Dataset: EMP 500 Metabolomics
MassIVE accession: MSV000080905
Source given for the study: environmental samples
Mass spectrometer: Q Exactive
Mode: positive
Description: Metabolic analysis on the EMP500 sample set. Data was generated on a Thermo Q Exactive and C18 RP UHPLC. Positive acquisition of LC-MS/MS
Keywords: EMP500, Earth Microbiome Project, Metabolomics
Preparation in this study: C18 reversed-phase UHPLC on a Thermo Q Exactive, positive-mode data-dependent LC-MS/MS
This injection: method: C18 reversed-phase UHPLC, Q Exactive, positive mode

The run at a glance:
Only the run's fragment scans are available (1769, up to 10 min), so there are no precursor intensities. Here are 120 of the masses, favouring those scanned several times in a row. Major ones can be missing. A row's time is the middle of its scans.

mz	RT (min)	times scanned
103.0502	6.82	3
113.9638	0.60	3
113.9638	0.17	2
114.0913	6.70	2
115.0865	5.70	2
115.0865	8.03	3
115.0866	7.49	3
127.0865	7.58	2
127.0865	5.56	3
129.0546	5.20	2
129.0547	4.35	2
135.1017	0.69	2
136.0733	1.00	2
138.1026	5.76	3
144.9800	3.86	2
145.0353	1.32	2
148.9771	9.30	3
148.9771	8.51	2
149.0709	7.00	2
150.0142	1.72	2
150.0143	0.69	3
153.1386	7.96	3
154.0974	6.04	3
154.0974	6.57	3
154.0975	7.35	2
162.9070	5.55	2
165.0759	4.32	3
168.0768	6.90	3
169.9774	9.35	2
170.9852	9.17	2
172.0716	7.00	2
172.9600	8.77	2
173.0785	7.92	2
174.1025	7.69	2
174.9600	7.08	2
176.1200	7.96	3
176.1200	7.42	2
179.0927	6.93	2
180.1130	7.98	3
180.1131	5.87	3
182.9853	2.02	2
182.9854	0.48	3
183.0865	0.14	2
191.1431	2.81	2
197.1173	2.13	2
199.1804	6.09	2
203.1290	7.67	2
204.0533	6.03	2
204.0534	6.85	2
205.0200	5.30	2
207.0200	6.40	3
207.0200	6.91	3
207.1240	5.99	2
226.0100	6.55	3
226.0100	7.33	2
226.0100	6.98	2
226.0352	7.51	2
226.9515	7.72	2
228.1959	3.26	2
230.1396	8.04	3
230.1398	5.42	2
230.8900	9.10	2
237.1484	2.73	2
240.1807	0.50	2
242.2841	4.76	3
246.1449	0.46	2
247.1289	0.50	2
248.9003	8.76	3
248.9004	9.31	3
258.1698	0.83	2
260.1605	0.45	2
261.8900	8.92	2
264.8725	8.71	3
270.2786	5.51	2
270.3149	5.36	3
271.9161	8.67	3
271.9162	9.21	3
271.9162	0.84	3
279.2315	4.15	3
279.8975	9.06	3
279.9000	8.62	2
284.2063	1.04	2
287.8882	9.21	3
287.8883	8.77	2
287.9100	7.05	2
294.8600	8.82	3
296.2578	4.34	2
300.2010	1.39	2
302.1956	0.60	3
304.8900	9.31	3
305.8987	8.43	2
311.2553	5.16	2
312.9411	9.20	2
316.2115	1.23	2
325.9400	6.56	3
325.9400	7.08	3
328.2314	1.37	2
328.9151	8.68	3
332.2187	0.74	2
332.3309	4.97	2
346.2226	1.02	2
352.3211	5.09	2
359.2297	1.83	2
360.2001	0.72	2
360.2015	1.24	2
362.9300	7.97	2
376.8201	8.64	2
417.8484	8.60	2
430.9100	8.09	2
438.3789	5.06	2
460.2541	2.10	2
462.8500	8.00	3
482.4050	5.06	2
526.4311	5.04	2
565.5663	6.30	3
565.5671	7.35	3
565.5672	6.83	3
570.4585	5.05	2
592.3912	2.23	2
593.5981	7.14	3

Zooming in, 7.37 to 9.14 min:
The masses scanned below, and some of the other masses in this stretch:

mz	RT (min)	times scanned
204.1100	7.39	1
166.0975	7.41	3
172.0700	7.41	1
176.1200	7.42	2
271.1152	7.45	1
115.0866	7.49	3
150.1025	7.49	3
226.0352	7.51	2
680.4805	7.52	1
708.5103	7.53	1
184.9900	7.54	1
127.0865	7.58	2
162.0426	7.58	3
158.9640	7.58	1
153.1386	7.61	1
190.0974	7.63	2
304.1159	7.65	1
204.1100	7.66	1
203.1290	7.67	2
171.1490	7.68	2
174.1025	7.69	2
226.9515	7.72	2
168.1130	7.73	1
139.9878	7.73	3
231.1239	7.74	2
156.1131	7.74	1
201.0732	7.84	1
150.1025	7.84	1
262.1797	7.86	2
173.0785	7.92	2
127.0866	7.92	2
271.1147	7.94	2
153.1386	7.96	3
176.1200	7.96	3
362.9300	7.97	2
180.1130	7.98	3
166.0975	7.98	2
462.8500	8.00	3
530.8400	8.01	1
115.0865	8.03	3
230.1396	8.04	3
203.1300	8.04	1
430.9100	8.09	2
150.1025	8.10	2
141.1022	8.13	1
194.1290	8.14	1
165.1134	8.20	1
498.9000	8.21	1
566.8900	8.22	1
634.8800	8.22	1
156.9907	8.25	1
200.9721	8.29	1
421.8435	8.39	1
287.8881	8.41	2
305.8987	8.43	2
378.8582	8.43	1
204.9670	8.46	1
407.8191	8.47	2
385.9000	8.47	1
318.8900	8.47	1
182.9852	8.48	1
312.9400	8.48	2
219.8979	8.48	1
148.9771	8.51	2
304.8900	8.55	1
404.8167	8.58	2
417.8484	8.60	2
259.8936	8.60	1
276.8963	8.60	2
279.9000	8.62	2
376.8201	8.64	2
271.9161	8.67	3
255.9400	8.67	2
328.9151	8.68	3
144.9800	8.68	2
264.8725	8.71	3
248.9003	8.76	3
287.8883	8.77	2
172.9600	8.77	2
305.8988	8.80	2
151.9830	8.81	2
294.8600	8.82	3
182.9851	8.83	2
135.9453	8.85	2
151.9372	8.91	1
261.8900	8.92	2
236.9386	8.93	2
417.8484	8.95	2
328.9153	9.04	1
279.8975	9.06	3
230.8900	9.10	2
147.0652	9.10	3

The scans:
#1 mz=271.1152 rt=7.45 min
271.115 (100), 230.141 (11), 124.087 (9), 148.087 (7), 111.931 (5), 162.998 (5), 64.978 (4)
Reads as inorganic or metal-containing ion. This scan alone may not settle the call. (p = 0.78)

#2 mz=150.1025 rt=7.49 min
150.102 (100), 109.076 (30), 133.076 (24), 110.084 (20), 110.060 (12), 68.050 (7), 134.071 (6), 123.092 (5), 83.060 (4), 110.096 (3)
Composition C8H12N3+; not identified further. (p = 1.00).
Fragment ions:
  m/z 150.102 C8H12N3+ precursor
  m/z 134.071 C7H8N3+ (loss of CH4)
  m/z 133.076 C8H9N2+ (loss of NH3)
  m/z 123.092 C7H11N2+ (loss of HCN)
  m/z 110.096 C7H12N+ (loss of CN2)
  m/z 109.076 C6H9N2+ (loss of C2H3N)
  m/z 83.060 C4H7N2+ (loss of C4H5N)
  m/z 68.050 C4H6N+ (loss of C4H6N2)

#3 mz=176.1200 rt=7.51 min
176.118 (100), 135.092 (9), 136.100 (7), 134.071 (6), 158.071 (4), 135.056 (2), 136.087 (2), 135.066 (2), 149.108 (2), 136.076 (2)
Composition C10H14N3+; not identified further. (p = 0.90).
Fragment ions:
  m/z 176.118 C10H14N3+ precursor
  m/z 149.108 C9H13N2+ (loss of HCN)
  m/z 136.100 C8H12N2+•
  m/z 136.087 C7H10N3+ (loss of C3H4)
  m/z 135.092 C8H11N2+ (loss of C2H3N)
  m/z 134.071 C7H8N3+ (loss of C3H6)

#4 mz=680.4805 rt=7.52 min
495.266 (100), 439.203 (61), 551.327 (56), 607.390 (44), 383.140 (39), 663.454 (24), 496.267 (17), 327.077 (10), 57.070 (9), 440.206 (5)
[M+NH4]+ of C42H63O4P, probably Tris(2,4-di-tert-butylphenyl)phosphate, CC(C)(C)c1ccc(OP(=O)(Oc2ccc(C(C)(C)C)cc2C(C)(C)C)Oc2ccc(C(C)(C)C)cc2C(C)(C)C)c(C(C)(C)C)c1. (p = 0.85).
Fragment ions:
  m/z 663.454 C42H64O4P+ (loss of NH3)
  m/z 607.390 C38H56O4P+ (loss of C4H11N)
  m/z 551.327 C34H48O4P+ (loss of C8H19N)
  m/z 495.266 C30H40O4P+ (loss of C12H27N)
  m/z 439.203 C26H32O4P+
  m/z 383.140 C22H24O4P+
  m/z 327.077 C18H16O4P+
  m/z 57.070 C4H9+ from *C(C)(C)C
Chance of each structure for C42H63O4P [M+NH4]+:
  Tris(2,4-di-tert-butylphenyl)phosphate, CC(C)(C)c1ccc(OP(=O)(Oc2ccc(C(C)(C)C)cc2C(C)(C)C)Oc2ccc(C(C)(C)C)cc2C(C)(C)C)c(C(C)(C)C)c1 0.85
  something else 0.15

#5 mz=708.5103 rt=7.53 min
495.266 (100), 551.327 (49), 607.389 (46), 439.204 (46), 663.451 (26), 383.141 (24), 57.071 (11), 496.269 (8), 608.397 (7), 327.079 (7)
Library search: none. No confident formula. Precursor loses C2H7N to 663.451. Fragments with one fitting formula: 57.071 C4H9+.

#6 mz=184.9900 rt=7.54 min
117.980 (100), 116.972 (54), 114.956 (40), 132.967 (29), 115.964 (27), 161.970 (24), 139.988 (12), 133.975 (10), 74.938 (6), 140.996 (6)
Reads as inorganic or metal-containing ion. (p = 0.80)

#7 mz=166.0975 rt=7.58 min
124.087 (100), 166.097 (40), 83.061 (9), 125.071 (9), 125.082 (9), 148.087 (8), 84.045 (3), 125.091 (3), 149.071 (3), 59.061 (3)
Composition C8H12N3O+; not identified further. (p = 0.99).
Fragment ions:
  m/z 166.097 C8H12N3O+ precursor
  m/z 148.087 C8H10N3+ (loss of H2O)
  m/z 125.071 C6H9N2O+ (loss of C2H3N)
  m/z 124.087 C6H10N3+ (loss of C2H2O)
  m/z 83.061 C4H7N2+ (loss of C4H5NO)

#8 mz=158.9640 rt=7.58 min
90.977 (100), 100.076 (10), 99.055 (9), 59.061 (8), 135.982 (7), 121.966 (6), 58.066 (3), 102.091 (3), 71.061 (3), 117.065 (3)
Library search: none. No confident formula.

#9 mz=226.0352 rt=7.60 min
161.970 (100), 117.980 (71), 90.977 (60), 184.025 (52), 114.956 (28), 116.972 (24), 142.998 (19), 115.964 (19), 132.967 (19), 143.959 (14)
Reads as inorganic or metal-containing ion. (p = 0.80)

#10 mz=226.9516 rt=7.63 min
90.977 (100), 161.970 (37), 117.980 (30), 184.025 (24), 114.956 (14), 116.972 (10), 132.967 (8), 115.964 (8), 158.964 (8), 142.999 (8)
Reads as salt cluster ion. (p = 0.80)

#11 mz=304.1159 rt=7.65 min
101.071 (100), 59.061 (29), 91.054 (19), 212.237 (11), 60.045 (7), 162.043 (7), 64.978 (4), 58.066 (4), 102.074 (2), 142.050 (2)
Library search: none. Tentative formulas, best first: C12H14N7O3+ 0.18. Fragments with one fitting formula: 101.071 C4H9N2O+, 91.054 C7H7+, 60.045 C2H6NO+, 59.061 C2H7N2+.

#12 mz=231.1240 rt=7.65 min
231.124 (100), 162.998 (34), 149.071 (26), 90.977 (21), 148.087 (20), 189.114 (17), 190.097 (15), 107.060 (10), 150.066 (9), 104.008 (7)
Composition C12H15N4O+; not identified further. This scan alone may not settle the call. (p = 0.97).
Fragment ions:
  m/z 231.124 C12H15N4O+ precursor
  m/z 190.097 C10H12N3O+ (loss of C2H3N)
  m/z 189.114 C10H13N4+ (loss of C2H2O)
  m/z 150.066 C7H8N3O+ (loss of C5H7N)
  m/z 149.071 C8H9N2O+ (loss of C4H6N2)
  m/z 148.087 C8H10N3+ (loss of C4H5NO)
  m/z 107.060 C6H7N2+ (loss of C6H8N2O)

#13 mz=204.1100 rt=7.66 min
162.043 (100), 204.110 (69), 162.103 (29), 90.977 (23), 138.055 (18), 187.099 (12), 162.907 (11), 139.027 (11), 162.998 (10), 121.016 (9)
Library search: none. No confident formula. Fragments with one fitting formula: 162.103 C9H12N3+.

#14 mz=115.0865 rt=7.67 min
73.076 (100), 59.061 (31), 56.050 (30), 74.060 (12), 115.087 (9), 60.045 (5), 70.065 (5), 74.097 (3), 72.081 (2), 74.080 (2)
Ion C5H11N2O+, likely [M+H]+ of C5H10N2O; structure open. (p = 0.90).
Fragment ions:
  m/z 115.087 C5H11N2O+ precursor
  m/z 74.060 C3H8NO+ (loss of C2H3N)
  m/z 73.076 C3H9N2+ (loss of C2H2O)
  m/z 70.065 C4H8N+ (loss of CH3NO)
  m/z 60.045 C2H6NO+ (loss of C3H5N)
  m/z 59.061 C2H7N2+ (loss of C3H4O)
  m/z 56.050 C3H6N+ (loss of C2H5NO)
Chance of each structure for C5H10N2O [M+H]+:
  N-(1-aminopropylidene)acetamide, CCC(N)=NC(C)=O 0.10
  N-ethanimidoyl-N-methylacetamide, CC(=N)N(C)C(C)=O 0.05
  something else 0.85

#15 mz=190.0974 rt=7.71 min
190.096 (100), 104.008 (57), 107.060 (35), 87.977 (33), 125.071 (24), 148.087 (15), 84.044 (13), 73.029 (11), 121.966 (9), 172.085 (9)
Ion formula probably C10H12N3O+.

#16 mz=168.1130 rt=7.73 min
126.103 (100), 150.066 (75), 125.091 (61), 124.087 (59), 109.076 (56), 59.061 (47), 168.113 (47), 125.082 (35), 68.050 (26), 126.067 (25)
Ion formula probably C8H14N3O+. (p = 0.59).
Fragment ions:
  m/z 168.113 C8H14N3O+ precursor
  m/z 126.103 C6H12N3+ (loss of C2H2O)
  m/z 126.067 C5H8N3O+ (loss of C3H6)
  m/z 124.087 C6H10N3+ (loss of C2H4O)
  m/z 109.076 C6H9N2+ (loss of C2H5NO)
  m/z 68.050 C4H6N+ (loss of C4H8N2O)
  m/z 59.061 C2H7N2+ (loss of C6H7NO)

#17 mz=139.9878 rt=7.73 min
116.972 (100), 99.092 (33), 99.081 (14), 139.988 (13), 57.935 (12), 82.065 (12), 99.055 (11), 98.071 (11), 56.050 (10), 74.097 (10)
Likely nickel adduct ion: NiC4H6N2+. (p = 0.60)

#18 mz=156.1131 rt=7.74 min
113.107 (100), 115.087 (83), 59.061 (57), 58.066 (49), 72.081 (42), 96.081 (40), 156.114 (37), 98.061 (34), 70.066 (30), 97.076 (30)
Ion formula probably C7H14N3O+. (p = 0.83).
Fragment ions:
  m/z 156.114 C7H14N3O+ precursor
  m/z 115.087 C5H11N2O+ (loss of C2H3N)
  m/z 113.107 C6H13N2+ (loss of HNCO)
  m/z 98.061 C5H8NO+ (loss of C2H6N2)
  m/z 97.076 C5H9N2+ (loss of C2H5NO)
  m/z 96.081 C6H10N+ (loss of CH4N2O)
  m/z 72.081 C4H10N+ (loss of C3H4N2O)
  m/z 70.066 C4H8N+ (loss of C3H6N2O)
  m/z 59.061 C2H7N2+ (loss of C5H7NO)
  m/z 58.066 C3H8N+ (loss of C4H6N2O)

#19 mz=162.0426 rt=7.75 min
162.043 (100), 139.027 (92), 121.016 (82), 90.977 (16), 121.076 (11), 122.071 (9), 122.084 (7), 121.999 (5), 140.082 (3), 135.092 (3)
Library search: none. No confident formula.

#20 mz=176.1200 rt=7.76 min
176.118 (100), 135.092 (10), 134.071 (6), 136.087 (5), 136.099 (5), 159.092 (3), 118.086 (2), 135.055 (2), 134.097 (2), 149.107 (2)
Composition C10H14N3+; not identified further. (p = 0.92).
Fragment ions:
  m/z 176.118 C10H14N3+ precursor
  m/z 159.092 C10H11N2+ (loss of NH3)
  m/z 149.107 C9H13N2+ (loss of HCN)
  m/z 136.099 C8H12N2+•
  m/z 136.087 C7H10N3+ (loss of C3H4)
  m/z 135.092 C8H11N2+ (loss of C2H3N)
  m/z 134.097 C9H12N+ (loss of CH2N2)
  m/z 134.071 C7H8N3+ (loss of C3H6)

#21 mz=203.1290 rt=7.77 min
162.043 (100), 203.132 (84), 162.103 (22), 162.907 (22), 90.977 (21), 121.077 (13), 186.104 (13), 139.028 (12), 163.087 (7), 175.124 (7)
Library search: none. No confident formula. Precursor loses NH3 to 186.104.

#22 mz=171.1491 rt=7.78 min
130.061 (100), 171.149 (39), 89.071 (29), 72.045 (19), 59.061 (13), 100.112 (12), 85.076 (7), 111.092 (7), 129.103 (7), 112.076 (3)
Ion C9H19N2O+, likely [M+H]+ of C9H18N2O; structure open.

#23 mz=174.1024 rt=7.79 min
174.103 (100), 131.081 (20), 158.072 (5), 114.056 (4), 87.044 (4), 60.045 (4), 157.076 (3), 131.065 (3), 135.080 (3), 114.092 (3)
Ion formula probably C10H12N3+.

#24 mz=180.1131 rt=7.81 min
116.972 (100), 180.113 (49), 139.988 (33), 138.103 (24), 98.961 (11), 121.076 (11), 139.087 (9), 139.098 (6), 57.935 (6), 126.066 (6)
Ion C9H14N3O+, likely [M+H]+ of C9H13N3O; structure open. Some main peaks are unassigned, so the spectrum may be mixed.

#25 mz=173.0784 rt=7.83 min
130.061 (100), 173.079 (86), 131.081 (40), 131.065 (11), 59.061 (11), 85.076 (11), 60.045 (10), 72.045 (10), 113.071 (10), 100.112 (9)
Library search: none. No confident formula. Fragments with one fitting formula: 131.081 C5H11N2O2+, 113.071 C5H9N2O+.

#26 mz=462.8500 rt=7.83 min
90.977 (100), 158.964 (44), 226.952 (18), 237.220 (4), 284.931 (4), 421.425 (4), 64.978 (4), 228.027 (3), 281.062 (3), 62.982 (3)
Likely salt cluster ion: C4H8O10Cl2Na6K+. (p = 0.87)

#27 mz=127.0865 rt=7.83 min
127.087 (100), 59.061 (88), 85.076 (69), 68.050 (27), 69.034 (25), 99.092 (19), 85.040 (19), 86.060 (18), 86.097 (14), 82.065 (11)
Ion C6H11N2O+, likely [M+H]+ of C6H10N2O; structure open. (p = 0.92).
Fragment ions:
  m/z 127.087 C6H11N2O+ precursor
  m/z 99.092 C5H11N2+ (loss of CO)
  m/z 86.060 C4H8NO+ (loss of C2H3N)
  m/z 85.076 C4H9N2+ (loss of C2H2O)
  m/z 85.040 C3H5N2O+ (loss of C3H6)
  m/z 82.065 C5H8N+ (loss of CH3NO)
  m/z 69.034 C4H5O+ (loss of C2H6N2)
  m/z 68.050 C4H6N+ (loss of C2H5NO)
  m/z 59.061 C2H7N2+ (loss of C4H4O)
Chance of each structure for C6H10N2O [M+H]+:
  2,4-dimethyl-4,5-dihydro-1H-pyrimidin-6-one, CC1=NC(C)CC(=O)N1 0.45
  2-methyl-1,4,5,6-tetrahydro-1,3-diazepin-7-one, CC1=NCCCC(=O)N1 0.06
  something else 0.49

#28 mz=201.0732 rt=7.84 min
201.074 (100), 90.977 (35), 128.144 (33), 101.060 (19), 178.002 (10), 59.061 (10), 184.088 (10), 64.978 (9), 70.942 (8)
Ion formula probably C7H14NaO5+. This scan alone may not settle the call.

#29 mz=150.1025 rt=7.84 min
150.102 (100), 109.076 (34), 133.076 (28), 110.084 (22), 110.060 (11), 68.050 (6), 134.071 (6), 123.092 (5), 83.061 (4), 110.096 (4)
Composition C8H12N3+; not identified further. (p = 1.00).
Fragment ions:
  m/z 150.102 C8H12N3+ precursor
  m/z 134.071 C7H8N3+ (loss of CH4)
  m/z 133.076 C8H9N2+ (loss of NH3)
  m/z 123.092 C7H11N2+ (loss of HCN)
  m/z 110.096 C7H12N+ (loss of CN2)
  m/z 109.076 C6H9N2+ (loss of C2H3N)
  m/z 83.061 C4H7N2+ (loss of C4H5N)
  m/z 68.050 C4H6N+ (loss of C4H6N2)

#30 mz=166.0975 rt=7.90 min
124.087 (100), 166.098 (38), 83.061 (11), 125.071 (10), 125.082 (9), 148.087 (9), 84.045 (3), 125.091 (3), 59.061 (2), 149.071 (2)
Ion C8H12N3O+, likely [M+H]+ of C8H11N3O; structure open. (p = 0.89).
Fragment ions:
  m/z 166.098 C8H12N3O+ precursor
  m/z 148.087 C8H10N3+ (loss of H2O)
  m/z 125.071 C6H9N2O+ (loss of C2H3N)
  m/z 124.087 C6H10N3+ (loss of C2H2O)
  m/z 83.061 C4H7N2+ (loss of C4H5NO)
Chance of each structure for C8H11N3O [M+H]+:
  N-(2,5-dimethylpyrimidin-4-yl)acetamide, CC(=O)Nc1nc(C)ncc1C (in silico) 0.09
  CC(=O)Nc1cnc(C)nc1C (in silico) 0.04
  CC(=O)Nc1nc(C)cnc1C (in silico) 0.04
  something else 0.83

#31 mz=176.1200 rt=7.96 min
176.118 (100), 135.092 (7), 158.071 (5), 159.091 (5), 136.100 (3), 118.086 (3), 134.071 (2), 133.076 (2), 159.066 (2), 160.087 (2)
Composition C10H14N3+; not identified further. (p = 0.91).
Fragment ions:
  m/z 176.118 C10H14N3+ precursor
  m/z 160.087 C9H10N3+ (loss of CH4)
  m/z 159.091 C10H11N2+ (loss of NH3)
  m/z 136.100 C8H12N2+•
  m/z 135.092 C8H11N2+ (loss of C2H3N)
  m/z 134.071 C7H8N3+ (loss of C3H6)
  m/z 133.076 C8H9N2+ (loss of C2H5N)

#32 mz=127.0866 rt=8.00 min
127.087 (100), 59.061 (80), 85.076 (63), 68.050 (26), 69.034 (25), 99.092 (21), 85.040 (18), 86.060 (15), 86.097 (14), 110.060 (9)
Ion C6H11N2O+, likely [M+H]+ of C6H10N2O; structure open. (p = 0.91).
Fragment ions:
  m/z 127.087 C6H11N2O+ precursor
  m/z 110.060 C6H8NO+ (loss of NH3)
  m/z 99.092 C5H11N2+ (loss of CO)
  m/z 86.060 C4H8NO+ (loss of C2H3N)
  m/z 85.076 C4H9N2+ (loss of C2H2O)
  m/z 85.040 C3H5N2O+ (loss of C3H6)
  m/z 69.034 C4H5O+ (loss of C2H6N2)
  m/z 68.050 C4H6N+ (loss of C2H5NO)
  m/z 59.061 C2H7N2+ (loss of C4H4O)
Chance of each structure for C6H10N2O [M+H]+:
  2,4-dimethyl-4,5-dihydro-1H-pyrimidin-6-one, CC1=NC(C)CC(=O)N1 0.45
  2-methyl-1,4,5,6-tetrahydro-1,3-diazepin-7-one, CC1=NCCCC(=O)N1 0.06
  something else 0.49

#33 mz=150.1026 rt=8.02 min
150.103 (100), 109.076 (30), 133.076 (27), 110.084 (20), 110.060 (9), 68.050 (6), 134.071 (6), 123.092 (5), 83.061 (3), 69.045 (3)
Composition C8H12N3+; not identified further. (p = 1.00).
Fragment ions:
  m/z 150.103 C8H12N3+ precursor
  m/z 134.071 C7H8N3+ (loss of CH4)
  m/z 133.076 C8H9N2+ (loss of NH3)
  m/z 123.092 C7H11N2+ (loss of HCN)
  m/z 109.076 C6H9N2+ (loss of C2H3N)
  m/z 83.061 C4H7N2+ (loss of C4H5N)
  m/z 69.045 C3H5N2+ (loss of C5H7N)
  m/z 68.050 C4H6N+ (loss of C4H6N2)

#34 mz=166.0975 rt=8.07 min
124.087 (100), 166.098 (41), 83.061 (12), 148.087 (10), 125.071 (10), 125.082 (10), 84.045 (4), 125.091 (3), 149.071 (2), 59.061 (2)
Ion C8H12N3O+, likely [M+H]+ of C8H11N3O; structure open. (p = 0.89).
Fragment ions:
  m/z 166.098 C8H12N3O+ precursor
  m/z 148.087 C8H10N3+ (loss of H2O)
  m/z 125.071 C6H9N2O+ (loss of C2H3N)
  m/z 124.087 C6H10N3+ (loss of C2H2O)
  m/z 83.061 C4H7N2+ (loss of C4H5NO)
Chance of each structure for C8H11N3O [M+H]+:
  N-(2,5-dimethylpyrimidin-4-yl)acetamide, CC(=O)Nc1nc(C)ncc1C (in silico) 0.09
  CC(=O)Nc1cnc(C)nc1C (in silico) 0.04
  CC(=O)Nc1nc(C)cnc1C (in silico) 0.04
  something else 0.83

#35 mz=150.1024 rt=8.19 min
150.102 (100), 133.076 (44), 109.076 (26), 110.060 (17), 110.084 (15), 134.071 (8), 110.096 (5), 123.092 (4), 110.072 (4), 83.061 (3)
Composition C8H12N3+; not identified further. (p = 1.00).
Fragment ions:
  m/z 150.102 C8H12N3+ precursor
  m/z 134.071 C7H8N3+ (loss of CH4)
  m/z 133.076 C8H9N2+ (loss of NH3)
  m/z 123.092 C7H11N2+ (loss of HCN)
  m/z 110.096 C7H12N+ (loss of CN2)
  m/z 110.072 C5H8N3+ (loss of C3H4)
  m/z 109.076 C6H9N2+ (loss of C2H3N)
  m/z 83.061 C4H7N2+ (loss of C4H5N)

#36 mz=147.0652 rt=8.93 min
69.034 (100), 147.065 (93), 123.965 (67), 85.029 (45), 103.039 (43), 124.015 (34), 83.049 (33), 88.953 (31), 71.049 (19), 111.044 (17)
Composition C6H11O4+; not identified further. (p = 1.00).
Fragment ions:
  m/z 147.065 C6H11O4+ precursor
  m/z 111.044 C6H7O2+ (loss of 2 H2O)
  m/z 103.039 C4H7O3+ (loss of C2H4O)
  m/z 85.029 C4H5O2+ (loss of C2H6O2)
  m/z 83.049 C5H7O+ (loss of CH2O2 + H2O)
  m/z 71.049 C4H7O+ (loss of C2H4O3)
  m/z 69.034 C4H5O+ (loss of C2H6O3)
Chance of each structure:
  Isosorbide, OC1COC2C(O)COC12 as [M+H]+ 0.21
  1,5-anhydro-glucitol, OCC1OCC(O)C(O)C1O as [M+H-H2O]+ 0.08
  Arabino-2-deoxyhexose, OCC1OC(O)CC(O)C1O as [M+H-H2O]+ 0.07
  2-[(1R)-1,2-dihydroxyethyl]oxolane-3,4-diol, OCC(O)C1OCC(O)C1O as [M+H-H2O]+ 0.05
  5-[(1R)-1,2-dihydroxyethyl]oxolane-2,4-diol, OCC(O)C1OC(O)CC1O as [M+H-H2O]+ 0.03
  something else 0.56

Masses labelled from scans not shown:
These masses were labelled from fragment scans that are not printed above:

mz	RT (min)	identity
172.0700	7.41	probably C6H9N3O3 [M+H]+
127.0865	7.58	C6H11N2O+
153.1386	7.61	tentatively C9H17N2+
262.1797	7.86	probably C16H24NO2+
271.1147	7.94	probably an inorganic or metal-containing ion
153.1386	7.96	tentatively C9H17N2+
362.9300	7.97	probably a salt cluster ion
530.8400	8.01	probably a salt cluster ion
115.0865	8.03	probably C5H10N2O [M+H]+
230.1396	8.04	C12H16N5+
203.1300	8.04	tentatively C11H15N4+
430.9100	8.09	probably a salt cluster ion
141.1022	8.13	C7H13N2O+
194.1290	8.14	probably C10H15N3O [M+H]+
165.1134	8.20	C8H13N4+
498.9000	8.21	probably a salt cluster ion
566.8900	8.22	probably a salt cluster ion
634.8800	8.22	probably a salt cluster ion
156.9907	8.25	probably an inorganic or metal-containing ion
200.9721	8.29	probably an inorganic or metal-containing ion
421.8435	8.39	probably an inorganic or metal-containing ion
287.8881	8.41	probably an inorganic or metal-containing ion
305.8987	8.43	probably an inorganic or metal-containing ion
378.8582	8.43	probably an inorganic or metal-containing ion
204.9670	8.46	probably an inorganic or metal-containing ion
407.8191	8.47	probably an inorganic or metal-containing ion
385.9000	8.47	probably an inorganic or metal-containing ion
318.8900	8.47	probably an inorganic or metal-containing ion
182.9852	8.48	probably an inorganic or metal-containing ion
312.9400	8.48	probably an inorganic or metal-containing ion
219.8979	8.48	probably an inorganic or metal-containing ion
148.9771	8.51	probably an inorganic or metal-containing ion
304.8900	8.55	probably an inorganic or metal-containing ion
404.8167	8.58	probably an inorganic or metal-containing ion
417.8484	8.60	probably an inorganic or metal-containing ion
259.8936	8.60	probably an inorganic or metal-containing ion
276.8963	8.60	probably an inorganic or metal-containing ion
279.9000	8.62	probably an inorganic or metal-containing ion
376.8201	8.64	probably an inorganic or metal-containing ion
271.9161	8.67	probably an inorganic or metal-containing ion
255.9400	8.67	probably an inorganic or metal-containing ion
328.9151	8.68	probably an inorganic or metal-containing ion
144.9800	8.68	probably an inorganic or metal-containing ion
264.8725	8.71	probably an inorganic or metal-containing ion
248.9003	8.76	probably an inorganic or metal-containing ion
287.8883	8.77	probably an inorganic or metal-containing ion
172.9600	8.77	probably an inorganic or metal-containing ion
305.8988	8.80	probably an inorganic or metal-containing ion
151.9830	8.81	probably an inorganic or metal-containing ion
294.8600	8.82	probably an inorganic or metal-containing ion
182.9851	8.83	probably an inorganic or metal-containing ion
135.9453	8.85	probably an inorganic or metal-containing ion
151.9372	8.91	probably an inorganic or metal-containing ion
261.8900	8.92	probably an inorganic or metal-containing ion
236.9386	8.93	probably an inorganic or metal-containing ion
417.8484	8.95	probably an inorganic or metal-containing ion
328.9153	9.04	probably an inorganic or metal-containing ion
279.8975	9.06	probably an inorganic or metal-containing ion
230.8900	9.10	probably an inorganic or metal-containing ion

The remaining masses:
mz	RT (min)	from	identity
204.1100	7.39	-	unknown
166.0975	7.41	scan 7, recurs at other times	C8H12N3O+ (perhaps background, or a peak's tail)
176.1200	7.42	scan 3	C10H14N3+
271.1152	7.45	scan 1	probably an inorganic or metal-containing ion
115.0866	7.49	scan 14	probably C5H10N2O [M+H]+
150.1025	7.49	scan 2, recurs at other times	C8H12N3+ (perhaps background, or a peak's tail)
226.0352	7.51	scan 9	probably an inorganic or metal-containing ion
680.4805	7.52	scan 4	likely Tris(2,4-di-tert-butylphenyl)phosphate, C42H63O4P [M+NH4]+, usually a lab contaminant
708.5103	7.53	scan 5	unknown
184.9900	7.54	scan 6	probably an inorganic or metal-containing ion
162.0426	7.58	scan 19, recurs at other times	unknown (perhaps background, or a peak's tail)
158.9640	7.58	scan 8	unknown
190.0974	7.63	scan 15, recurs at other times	tentatively C10H12N3O+ (perhaps background, or a peak's tail)
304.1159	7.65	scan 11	unknown
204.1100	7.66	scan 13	unknown
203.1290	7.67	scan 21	unknown
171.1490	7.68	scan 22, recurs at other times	probably C9H18N2O [M+H]+ (perhaps background, or a peak's tail)
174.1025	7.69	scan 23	tentatively C10H12N3+
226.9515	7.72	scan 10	probably a salt cluster ion
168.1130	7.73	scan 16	tentatively C8H14N3O+
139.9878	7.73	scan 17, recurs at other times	probably a nickel adduct ion (perhaps background, or a peak's tail)
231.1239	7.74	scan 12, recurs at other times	probably C12H15N4O+ (perhaps background, or a peak's tail)
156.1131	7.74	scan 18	tentatively C7H14N3O+
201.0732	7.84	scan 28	tentatively C7H14NaO5+
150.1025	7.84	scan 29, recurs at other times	C8H12N3+ (perhaps background, or a peak's tail)
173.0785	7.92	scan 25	unknown
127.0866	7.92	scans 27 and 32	probably C6H10N2O [M+H]+
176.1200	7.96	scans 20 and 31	C10H14N3+
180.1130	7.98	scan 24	probably C9H13N3O [M+H]+ (the spectrum may be mixed)
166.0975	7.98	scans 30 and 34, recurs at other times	probably C8H11N3O [M+H]+ (perhaps background, or a peak's tail)
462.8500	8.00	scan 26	probably a salt cluster ion
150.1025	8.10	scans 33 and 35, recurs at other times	C8H12N3+ (perhaps background, or a peak's tail)
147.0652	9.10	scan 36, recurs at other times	C6H11O4+ (perhaps background, or a peak's tail)